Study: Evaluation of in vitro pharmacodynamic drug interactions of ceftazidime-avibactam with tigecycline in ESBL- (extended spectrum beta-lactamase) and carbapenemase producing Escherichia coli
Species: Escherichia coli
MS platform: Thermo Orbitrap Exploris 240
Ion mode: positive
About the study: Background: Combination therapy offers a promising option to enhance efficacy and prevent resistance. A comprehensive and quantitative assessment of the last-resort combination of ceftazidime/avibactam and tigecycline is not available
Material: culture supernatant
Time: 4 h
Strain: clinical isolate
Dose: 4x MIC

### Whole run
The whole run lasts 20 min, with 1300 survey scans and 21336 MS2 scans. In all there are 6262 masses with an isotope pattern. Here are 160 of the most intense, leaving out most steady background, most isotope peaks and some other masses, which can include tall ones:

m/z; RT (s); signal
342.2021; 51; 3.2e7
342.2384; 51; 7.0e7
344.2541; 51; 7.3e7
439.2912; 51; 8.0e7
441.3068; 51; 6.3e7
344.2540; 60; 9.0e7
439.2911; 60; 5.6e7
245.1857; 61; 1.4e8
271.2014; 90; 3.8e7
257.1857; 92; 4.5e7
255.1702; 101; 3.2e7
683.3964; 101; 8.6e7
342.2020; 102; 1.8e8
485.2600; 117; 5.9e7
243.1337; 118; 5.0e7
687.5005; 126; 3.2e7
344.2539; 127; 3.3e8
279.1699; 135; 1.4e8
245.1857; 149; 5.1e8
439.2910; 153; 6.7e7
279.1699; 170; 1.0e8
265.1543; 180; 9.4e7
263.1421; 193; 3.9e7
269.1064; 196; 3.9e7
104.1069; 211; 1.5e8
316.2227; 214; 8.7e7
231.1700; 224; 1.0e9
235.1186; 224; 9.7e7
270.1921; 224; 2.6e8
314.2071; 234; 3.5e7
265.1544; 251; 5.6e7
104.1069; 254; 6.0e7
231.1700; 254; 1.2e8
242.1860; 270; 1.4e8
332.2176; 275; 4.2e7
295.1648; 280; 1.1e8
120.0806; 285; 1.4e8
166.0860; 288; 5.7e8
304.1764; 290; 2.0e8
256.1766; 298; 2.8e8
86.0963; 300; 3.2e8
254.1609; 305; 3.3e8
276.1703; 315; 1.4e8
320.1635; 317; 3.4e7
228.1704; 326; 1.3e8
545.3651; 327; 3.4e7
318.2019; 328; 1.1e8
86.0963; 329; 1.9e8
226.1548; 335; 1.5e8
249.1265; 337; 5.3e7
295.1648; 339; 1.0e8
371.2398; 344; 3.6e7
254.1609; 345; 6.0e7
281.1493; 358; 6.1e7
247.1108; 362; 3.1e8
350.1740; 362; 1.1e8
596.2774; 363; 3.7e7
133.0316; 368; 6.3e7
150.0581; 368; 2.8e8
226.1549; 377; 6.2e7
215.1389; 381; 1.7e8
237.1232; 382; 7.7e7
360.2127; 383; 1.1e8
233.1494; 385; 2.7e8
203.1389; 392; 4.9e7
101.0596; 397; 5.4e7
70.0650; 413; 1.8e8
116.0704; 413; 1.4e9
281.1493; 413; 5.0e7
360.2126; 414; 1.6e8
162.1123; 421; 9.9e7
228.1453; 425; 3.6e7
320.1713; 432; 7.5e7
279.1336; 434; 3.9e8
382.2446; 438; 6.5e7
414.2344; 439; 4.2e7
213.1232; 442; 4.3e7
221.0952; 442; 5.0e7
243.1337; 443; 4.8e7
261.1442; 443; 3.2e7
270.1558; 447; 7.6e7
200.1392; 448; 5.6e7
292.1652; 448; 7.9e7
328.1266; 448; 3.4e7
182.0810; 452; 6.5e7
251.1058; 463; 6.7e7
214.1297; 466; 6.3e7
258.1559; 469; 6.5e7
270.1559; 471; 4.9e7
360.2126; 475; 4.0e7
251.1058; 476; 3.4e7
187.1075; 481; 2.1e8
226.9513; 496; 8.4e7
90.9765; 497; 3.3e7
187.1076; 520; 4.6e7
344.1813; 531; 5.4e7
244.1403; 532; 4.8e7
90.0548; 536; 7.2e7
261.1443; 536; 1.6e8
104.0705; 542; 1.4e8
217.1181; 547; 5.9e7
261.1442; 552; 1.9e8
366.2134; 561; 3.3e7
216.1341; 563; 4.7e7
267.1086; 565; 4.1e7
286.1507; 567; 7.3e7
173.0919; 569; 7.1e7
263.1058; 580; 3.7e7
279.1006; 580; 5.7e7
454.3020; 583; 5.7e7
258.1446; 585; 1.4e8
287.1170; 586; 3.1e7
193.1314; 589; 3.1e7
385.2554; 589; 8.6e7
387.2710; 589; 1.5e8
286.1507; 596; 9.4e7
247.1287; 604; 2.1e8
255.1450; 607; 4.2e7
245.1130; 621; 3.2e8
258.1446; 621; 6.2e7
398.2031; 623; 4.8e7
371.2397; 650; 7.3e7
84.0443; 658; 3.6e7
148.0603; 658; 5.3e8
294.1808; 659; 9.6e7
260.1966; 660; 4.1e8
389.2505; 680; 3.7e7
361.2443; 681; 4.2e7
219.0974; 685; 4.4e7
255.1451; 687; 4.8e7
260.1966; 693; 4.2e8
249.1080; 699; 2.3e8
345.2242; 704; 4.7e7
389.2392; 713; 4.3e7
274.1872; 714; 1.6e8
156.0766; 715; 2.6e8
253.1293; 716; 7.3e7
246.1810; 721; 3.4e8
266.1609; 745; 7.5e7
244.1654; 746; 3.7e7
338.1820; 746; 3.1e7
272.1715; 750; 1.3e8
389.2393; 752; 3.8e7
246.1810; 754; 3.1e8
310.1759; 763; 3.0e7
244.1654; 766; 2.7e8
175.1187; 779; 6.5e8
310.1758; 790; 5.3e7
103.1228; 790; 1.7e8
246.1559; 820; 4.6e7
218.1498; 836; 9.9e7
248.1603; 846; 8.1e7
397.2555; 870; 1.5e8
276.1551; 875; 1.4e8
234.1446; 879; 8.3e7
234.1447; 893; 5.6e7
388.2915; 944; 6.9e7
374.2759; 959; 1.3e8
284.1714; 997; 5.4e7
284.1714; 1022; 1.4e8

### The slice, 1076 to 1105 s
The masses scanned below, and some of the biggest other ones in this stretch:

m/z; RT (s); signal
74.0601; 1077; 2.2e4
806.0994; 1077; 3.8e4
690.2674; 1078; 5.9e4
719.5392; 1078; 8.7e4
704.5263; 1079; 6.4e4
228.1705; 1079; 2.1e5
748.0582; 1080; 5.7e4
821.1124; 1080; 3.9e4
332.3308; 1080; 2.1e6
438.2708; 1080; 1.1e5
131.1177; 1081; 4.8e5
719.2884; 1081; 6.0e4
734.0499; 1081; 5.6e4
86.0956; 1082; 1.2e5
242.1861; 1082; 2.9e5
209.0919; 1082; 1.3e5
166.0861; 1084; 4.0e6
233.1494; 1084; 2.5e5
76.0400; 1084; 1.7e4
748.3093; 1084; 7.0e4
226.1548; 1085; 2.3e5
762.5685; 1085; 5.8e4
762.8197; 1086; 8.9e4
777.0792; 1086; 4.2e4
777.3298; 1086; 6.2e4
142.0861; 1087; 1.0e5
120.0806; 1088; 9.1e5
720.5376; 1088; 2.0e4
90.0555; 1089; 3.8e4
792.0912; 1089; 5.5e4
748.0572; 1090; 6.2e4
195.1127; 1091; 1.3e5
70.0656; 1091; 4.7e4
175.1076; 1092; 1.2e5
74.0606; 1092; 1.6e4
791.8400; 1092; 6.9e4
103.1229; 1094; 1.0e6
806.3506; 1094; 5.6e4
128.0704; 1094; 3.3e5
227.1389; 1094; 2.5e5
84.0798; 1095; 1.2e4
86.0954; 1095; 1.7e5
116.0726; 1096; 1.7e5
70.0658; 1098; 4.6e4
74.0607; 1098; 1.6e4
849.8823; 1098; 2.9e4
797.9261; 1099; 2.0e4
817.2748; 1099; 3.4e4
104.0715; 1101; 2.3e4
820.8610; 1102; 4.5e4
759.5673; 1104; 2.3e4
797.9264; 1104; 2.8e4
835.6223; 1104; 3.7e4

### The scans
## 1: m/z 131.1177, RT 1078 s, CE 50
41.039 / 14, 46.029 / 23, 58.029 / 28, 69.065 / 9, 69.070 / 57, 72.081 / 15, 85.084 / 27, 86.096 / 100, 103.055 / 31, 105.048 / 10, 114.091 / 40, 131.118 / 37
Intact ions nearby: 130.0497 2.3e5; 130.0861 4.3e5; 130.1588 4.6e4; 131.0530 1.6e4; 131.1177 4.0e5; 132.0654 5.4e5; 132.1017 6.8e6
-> Likely formula C6H14N2O ([M+H]+, ion C6H15N2O+). Likely class: Carboxylic acids and derivatives.
Fragment ions:
  41.039: C3H5+
  46.029: CH4NO+
  58.029: C2H4NO+
  69.070: C5H9+
  72.081: C4H10N+
  86.096: C5H12N+
  114.091: C6H12NO+
  131.118: precursor
Ranked candidates for C6H14N2O [M+H]+:
  N-(5-aminopentyl)formamide, NCCCCCNC=O, p=0.45
  none of these, p=0.55

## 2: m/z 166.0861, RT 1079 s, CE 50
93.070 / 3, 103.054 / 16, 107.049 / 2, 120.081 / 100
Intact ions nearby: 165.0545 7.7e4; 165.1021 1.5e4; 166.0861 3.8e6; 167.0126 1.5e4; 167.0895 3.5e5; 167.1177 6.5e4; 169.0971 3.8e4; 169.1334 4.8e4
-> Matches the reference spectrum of Phenylalanine. Formula C9H11NO2, ion [M+H]+, structure c1(CC(N)C(=O)O)ccccc1. Compound class: Organic acids and derivatives > Carboxylic acids and derivatives.
Fragment ions:
  93.070: C7H9+
  103.054: C8H7+
  107.049: C7H7O+
  120.081: C8H10N+

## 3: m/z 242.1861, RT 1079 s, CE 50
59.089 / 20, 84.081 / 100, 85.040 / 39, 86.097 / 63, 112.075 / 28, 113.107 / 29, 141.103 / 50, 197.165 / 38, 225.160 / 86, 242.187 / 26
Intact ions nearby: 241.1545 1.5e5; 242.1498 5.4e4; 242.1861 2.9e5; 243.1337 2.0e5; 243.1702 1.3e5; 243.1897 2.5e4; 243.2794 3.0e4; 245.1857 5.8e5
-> Likely formula C12H23N3O2 ([M+H]+, ion C12H24N3O2+).
Fragment ions:
  84.081: C5H10N+
  85.040: C3H5N2O+
  86.097: C5H12N+
  112.075: C6H10NO+
  113.107: C6H13N2+
  141.103: C7H13N2O+
  197.165: C11H21N2O+
  225.160: C12H21N2O2+
  242.187: precursor
Ranked candidates for C12H23N3O2 [M+H]+:
  3-(4-aminobutyl)-6-(2-methylpropyl)piperazine-2,5-dione, CC(C)CC1NC(=O)C(CCCCN)NC1=O, p=0.34
  3-(4-aminobutyl)-6-[(2S)-butan-2-yl]piperazine-2,5-dione, CCC(C)C1NC(=O)C(CCCCN)NC1=O (in silico), p=0.12
  none of these, p=0.54

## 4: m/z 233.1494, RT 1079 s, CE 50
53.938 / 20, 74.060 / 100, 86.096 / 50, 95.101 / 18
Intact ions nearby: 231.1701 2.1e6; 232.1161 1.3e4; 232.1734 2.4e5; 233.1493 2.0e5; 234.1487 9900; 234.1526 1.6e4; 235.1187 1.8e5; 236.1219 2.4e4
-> Likely formula C10H20N2O4 ([M+H]+, ion C10H21N2O4+). Likely class: Carboxylic acids and derivatives.
Fragment ions:
  74.060: C3H8NO+
  86.096: C5H12N+
Ranked candidates for C10H20N2O4 [M+H]+:
  Thr-Ile, CCC(C)C(NC(=O)C(N)C(C)O)C(=O)O, p=0.05
  2-[(3-amino-2-hydroxybutanoyl)amino]-4-methylpentanoic acid, CC(C)CC(NC(=O)C(O)C(C)N)C(=O)O, p=0.03
  CCC(C)C(NC(=O)C(N)CCO)C(=O)O (in silico), p=0.03
  none of these, p=0.89

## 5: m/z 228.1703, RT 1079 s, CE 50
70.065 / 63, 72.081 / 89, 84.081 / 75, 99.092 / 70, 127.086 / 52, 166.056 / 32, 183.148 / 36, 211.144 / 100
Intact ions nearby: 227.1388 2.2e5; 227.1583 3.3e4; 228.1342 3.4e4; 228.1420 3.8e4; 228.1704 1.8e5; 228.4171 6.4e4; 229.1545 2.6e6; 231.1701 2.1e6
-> Ion formula C11H22N3O2+; adduct and structure open.
Fragment ions:
  70.065: C4H8N+
  72.081: C4H10N+
  84.081: C5H10N+
  99.092: C5H11N2+
  127.086: C6H11N2O+
  211.144: C11H19N2O2+

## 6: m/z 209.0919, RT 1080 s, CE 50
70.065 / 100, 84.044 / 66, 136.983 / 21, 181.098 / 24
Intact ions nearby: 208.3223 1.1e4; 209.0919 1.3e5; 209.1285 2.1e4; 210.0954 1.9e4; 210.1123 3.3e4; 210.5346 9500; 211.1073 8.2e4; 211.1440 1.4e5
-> Ion formula C10H13N2O3+; adduct and structure open. Likely class: Carboxylic acids and derivatives.
Fragment ions:
  70.065: C4H8N+
  84.044: C4H6NO+
  181.098: C9H13N2O2+
Ranked candidates for C10H14N2O4 [M+H-H2O]+:
  PyroGlu-Pro, O=C1CCC(C(=O)N2CCCC2C(=O)O)N1, p=0.15
  none of these, p=0.85

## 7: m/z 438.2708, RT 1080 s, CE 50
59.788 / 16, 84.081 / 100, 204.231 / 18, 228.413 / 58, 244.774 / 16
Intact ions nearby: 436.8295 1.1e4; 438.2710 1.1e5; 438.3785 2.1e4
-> Tentatively Lysyl-tyrosyl-lysine acetate, NCCCCC(N)C(=O)NC(Cc1ccc(O)cc1)C(=O)NC(CCCCN)C(=O)O or a related isomer (C21H35N5O5, [M+H]+). Much of the strong signal is not assigned to this ion.

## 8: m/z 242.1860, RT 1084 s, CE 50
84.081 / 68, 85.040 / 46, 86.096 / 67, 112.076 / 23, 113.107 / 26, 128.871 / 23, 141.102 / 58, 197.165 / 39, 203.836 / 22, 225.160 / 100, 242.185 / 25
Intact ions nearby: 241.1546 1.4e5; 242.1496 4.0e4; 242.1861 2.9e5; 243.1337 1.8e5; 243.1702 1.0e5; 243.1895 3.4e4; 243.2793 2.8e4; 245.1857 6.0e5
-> Likely formula C12H23N3O2 ([M+H]+, ion C12H24N3O2+).
Fragment ions:
  84.081: C5H10N+
  85.040: C3H5N2O+
  86.096: C5H12N+
  112.076: C6H10NO+
  113.107: C6H13N2+
  141.102: C7H13N2O+
  197.165: C11H21N2O+
  225.160: C12H21N2O2+
  242.185: precursor
Ranked candidates for C12H23N3O2 [M+H]+:
  3-(4-aminobutyl)-6-(2-methylpropyl)piperazine-2,5-dione, CC(C)CC1NC(=O)C(CCCCN)NC1=O, p=0.34
  3-(4-aminobutyl)-6-[(2S)-butan-2-yl]piperazine-2,5-dione, CCC(C)C1NC(=O)C(CCCCN)NC1=O (in silico), p=0.12
  none of these, p=0.54

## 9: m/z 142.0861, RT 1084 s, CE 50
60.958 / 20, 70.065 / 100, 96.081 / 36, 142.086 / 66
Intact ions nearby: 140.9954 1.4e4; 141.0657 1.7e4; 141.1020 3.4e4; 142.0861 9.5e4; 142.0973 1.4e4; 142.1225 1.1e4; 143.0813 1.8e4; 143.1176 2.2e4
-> Ion formula C7H12NO2+; adduct and structure open.
Fragment ions:
  70.065: C4H8N+
  96.081: C6H10N+
  142.086: precursor

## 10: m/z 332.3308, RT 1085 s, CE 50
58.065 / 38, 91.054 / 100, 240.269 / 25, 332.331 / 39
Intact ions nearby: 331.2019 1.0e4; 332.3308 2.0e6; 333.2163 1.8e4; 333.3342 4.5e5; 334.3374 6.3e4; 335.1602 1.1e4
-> Ion formula C23H42N+; adduct and structure open. Likely class: Benzene and substituted derivatives.
Fragment ions:
  58.065: C3H8N+
  91.054: C7H7+
  240.269: C16H34N+
  332.331: precursor

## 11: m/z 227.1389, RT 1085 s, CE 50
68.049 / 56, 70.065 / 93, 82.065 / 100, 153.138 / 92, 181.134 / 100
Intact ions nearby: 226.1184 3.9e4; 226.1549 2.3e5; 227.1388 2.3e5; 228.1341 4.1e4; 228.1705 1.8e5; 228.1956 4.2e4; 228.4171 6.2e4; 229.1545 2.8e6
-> Likely formula C11H18N2O3 ([M+H]+, ion C11H19N2O3+). Likely class: Carboxylic acids and derivatives.
Fragment ions:
  68.049: C4H6N+
  70.065: C4H8N+
  82.065: C5H8N+
  153.138: C9H17N2+
  181.134: C10H17N2O+

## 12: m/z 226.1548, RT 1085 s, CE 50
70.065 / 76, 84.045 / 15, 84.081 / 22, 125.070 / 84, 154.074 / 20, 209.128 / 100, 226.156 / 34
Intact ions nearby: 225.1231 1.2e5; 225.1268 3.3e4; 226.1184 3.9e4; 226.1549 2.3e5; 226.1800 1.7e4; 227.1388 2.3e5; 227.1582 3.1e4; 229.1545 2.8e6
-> Likely formula C11H19N3O2 ([M+H]+, ion C11H20N3O2+). Likely class: Carboxylic acids and derivatives.
Fragment ions:
  70.065: C4H8N+
  84.045: C4H6NO+
  84.081: C5H10N+
  125.070: C6H9N2O+
  154.074: C7H10N2O2+•
  209.128: C11H17N2O2+
  226.156: precursor

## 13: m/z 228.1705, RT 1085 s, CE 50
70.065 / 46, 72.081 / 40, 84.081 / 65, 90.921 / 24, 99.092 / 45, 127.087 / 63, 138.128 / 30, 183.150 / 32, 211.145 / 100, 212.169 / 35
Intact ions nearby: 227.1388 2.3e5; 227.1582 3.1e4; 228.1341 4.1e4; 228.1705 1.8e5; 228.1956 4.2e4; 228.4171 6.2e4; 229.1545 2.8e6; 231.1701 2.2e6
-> Ion formula C11H22N3O2+; adduct and structure open.
Fragment ions:
  70.065: C4H8N+
  72.081: C4H10N+
  84.081: C5H10N+
  99.092: C5H11N2+
  127.087: C6H11N2O+
  138.128: C9H16N+
  183.150: C10H19N2O+
  211.145: C11H19N2O2+

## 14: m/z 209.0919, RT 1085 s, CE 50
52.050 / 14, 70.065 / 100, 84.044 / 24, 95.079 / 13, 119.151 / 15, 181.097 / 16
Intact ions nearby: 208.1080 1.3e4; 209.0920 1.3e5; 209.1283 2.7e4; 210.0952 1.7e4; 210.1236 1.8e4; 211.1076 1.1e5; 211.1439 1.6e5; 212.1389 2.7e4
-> Ion formula C10H13N2O3+; adduct and structure open. Likely class: Carboxylic acids and derivatives.
Fragment ions:
  70.065: C4H8N+
  84.044: C4H6NO+
  181.097: C9H13N2O2+
Ranked candidates:
  1,7-diazatricyclo[7.3.0.03,7]dodecane-2,6,8-trione, O=C1C2CCC(=O)N2C(=O)C2CCCN12 as [M+H]+, p=0.21
  Cyclo(Pro-Glu), O=C(O)CCC1NC(=O)C2CCCN2C1=O as [M+H-H2O]+, p=0.10
  PyroGlu-Pro, O=C1CCC(C(=O)N2CCCC2C(=O)O)N1 as [M+H-H2O]+, p=0.06
  none of these, p=0.63

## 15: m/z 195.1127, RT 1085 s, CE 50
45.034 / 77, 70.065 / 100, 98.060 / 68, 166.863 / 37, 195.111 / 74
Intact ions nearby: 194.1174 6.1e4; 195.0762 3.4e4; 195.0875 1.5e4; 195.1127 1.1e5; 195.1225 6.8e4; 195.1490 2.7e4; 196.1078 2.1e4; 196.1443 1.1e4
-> Ion formula C10H15N2O2+; adduct and structure open. Likely class: Carboxylic acids and derivatives.
Fragment ions:
  45.034: C2H5O+
  70.065: C4H8N+
  98.060: C5H8NO+
  195.111: precursor

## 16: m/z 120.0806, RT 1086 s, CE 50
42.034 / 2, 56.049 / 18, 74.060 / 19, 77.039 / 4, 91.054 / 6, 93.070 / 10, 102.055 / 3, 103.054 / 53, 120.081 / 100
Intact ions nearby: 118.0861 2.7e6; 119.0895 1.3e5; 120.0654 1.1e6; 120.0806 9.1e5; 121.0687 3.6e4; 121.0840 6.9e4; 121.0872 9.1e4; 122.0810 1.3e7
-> Ion formula C8H10N+; adduct and structure open. May be an in-source fragment.
Fragment ions:
  56.049: C3H6N+
  77.039: C6H5+
  91.054: C7H7+
  93.070: C7H9+
  103.054: C8H7+
  120.081: precursor

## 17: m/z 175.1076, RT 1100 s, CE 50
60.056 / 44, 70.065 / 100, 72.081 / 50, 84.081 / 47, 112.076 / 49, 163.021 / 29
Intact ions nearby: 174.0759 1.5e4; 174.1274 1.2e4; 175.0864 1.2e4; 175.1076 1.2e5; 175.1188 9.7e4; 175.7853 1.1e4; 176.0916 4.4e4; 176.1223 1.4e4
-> Ion formula C7H15N2O3+; adduct and structure open. Likely class: Carboxylic acids and derivatives.
Fragment ions:
  70.065: C4H8N+
  72.081: C4H10N+
  84.081: C5H10N+
  112.076: C6H10NO+
Ranked candidates for C7H14N2O3 [M+H]+:
  N-epsilon-Formyl-L-lysine, NC(CCCCNC=O)C(=O)O, p=0.19
  none of these, p=0.81

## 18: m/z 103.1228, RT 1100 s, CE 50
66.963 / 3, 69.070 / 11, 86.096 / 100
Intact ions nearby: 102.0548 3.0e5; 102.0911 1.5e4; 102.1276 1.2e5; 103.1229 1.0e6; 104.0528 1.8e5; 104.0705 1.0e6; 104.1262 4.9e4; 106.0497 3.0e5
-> Likely formula C5H14N2 ([M+H]+, ion C5H15N2+). Likely class: Organonitrogen compounds.
Fragment ions:
  86.096: C5H12N+
Ranked candidates for C5H14N2 [M+H]+:
  Cadaverine, NCCCCCN, p=0.37
  Dimethylaminopropylamine, CN(C)CCCN, p=0.08
  N'-methyl-N'-propan-2-ylmethanediamine, CC(C)N(C)CN, p=0.06
  none of these, p=0.49

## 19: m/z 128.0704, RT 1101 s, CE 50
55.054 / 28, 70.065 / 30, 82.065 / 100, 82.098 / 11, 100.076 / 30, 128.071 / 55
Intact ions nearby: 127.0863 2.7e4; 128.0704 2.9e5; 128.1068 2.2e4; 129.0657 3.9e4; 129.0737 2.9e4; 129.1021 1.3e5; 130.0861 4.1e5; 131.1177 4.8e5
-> Likely formula C6H9NO2 ([M+H]+, ion C6H10NO2+).
Fragment ions:
  55.054: C4H7+
  70.065: C4H8N+
  82.065: C5H8N+
  100.076: C5H10NO+
  128.071: precursor

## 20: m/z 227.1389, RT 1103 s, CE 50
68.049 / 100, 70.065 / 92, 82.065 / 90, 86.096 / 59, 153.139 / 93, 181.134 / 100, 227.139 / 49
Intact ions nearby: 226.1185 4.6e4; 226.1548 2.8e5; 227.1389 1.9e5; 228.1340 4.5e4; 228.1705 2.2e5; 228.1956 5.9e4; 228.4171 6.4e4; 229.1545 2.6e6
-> Likely formula C11H18N2O3 ([M+H]+, ion C11H19N2O3+). Likely class: Carboxylic acids and derivatives.
Fragment ions:
  68.049: C4H6N+
  70.065: C4H8N+
  82.065: C5H8N+
  86.096: C5H12N+
  153.139: C9H17N2+
  181.134: C10H17N2O+
  227.139: precursor
Ranked candidates for C11H18N2O3 [M+H]+:
  cyclo(L-Leu-L-4-Hyp), CC(C)CC1NC(=O)C2CC(O)CN2C1=O, p=0.12
  CC(C)CC1NC(=O)C2C(O)CCN2C1=O, p=0.10
  CCC(C)C1NC(=O)C2C(O)CCN2C1=O, p=0.07
  CCC(C)C1NC(=O)C2CCC(O)N2C1=O, p=0.04
  Staphyloamide A, CCC(C)C1NC(=O)C2(O)CCCN2C1=O, p=0.04
  none of these, p=0.63

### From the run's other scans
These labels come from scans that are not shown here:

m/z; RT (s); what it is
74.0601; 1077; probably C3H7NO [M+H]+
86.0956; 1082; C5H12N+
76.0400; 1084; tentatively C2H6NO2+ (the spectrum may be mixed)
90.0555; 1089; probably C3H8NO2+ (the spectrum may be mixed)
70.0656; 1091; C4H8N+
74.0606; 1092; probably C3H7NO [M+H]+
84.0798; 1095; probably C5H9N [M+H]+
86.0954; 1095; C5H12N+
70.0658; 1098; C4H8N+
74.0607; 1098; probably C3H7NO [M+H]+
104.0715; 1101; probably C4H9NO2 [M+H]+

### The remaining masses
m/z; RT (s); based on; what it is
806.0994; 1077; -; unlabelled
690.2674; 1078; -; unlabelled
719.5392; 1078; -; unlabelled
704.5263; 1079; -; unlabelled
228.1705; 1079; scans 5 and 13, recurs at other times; C11H22N3O2+ (perhaps background, or a peak's tail)
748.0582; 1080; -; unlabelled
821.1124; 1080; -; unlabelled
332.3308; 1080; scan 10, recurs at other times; C23H42N+ (perhaps background, or a peak's tail)
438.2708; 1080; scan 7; tentatively Lysyl-tyrosyl-lysine acetate or an isomer, C21H35N5O5 [M+H]+ (the spectrum may be mixed)
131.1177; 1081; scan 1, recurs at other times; probably C6H14N2O [M+H]+ (perhaps background, or a peak's tail)
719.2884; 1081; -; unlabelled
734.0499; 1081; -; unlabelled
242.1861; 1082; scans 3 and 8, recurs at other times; probably C12H23N3O2 [M+H]+ (perhaps background, or a peak's tail)
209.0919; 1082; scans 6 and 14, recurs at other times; C10H13N2O3+ (perhaps background, or a peak's tail)
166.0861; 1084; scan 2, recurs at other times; putatively Phenylalanine, C9H11NO2 [M+H]+ (perhaps background, or a peak's tail)
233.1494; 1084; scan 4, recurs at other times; probably C10H20N2O4 [M+H]+ (perhaps background, or a peak's tail)
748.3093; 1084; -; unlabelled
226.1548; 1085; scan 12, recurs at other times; probably C11H19N3O2 [M+H]+ (perhaps background, or a peak's tail)
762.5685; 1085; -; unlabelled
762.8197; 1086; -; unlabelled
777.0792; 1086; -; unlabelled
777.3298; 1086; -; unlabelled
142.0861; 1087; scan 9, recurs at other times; C7H12NO2+ (perhaps background, or a peak's tail)
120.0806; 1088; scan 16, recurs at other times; C8H10N+ (perhaps background, or a peak's tail)
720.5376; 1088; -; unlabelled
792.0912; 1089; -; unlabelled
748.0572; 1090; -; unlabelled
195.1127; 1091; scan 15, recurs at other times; C10H15N2O2+ (perhaps background, or a peak's tail)
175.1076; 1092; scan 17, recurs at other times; C7H15N2O3+ (perhaps background, or a peak's tail)
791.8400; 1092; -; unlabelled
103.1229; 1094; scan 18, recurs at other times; probably C5H14N2 [M+H]+ (perhaps background, or a peak's tail)
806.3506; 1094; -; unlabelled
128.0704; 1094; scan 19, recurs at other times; probably C6H9NO2 [M+H]+ (perhaps background, or a peak's tail)
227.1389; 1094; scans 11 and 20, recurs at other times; probably C11H18N2O3 [M+H]+ (perhaps background, or a peak's tail)
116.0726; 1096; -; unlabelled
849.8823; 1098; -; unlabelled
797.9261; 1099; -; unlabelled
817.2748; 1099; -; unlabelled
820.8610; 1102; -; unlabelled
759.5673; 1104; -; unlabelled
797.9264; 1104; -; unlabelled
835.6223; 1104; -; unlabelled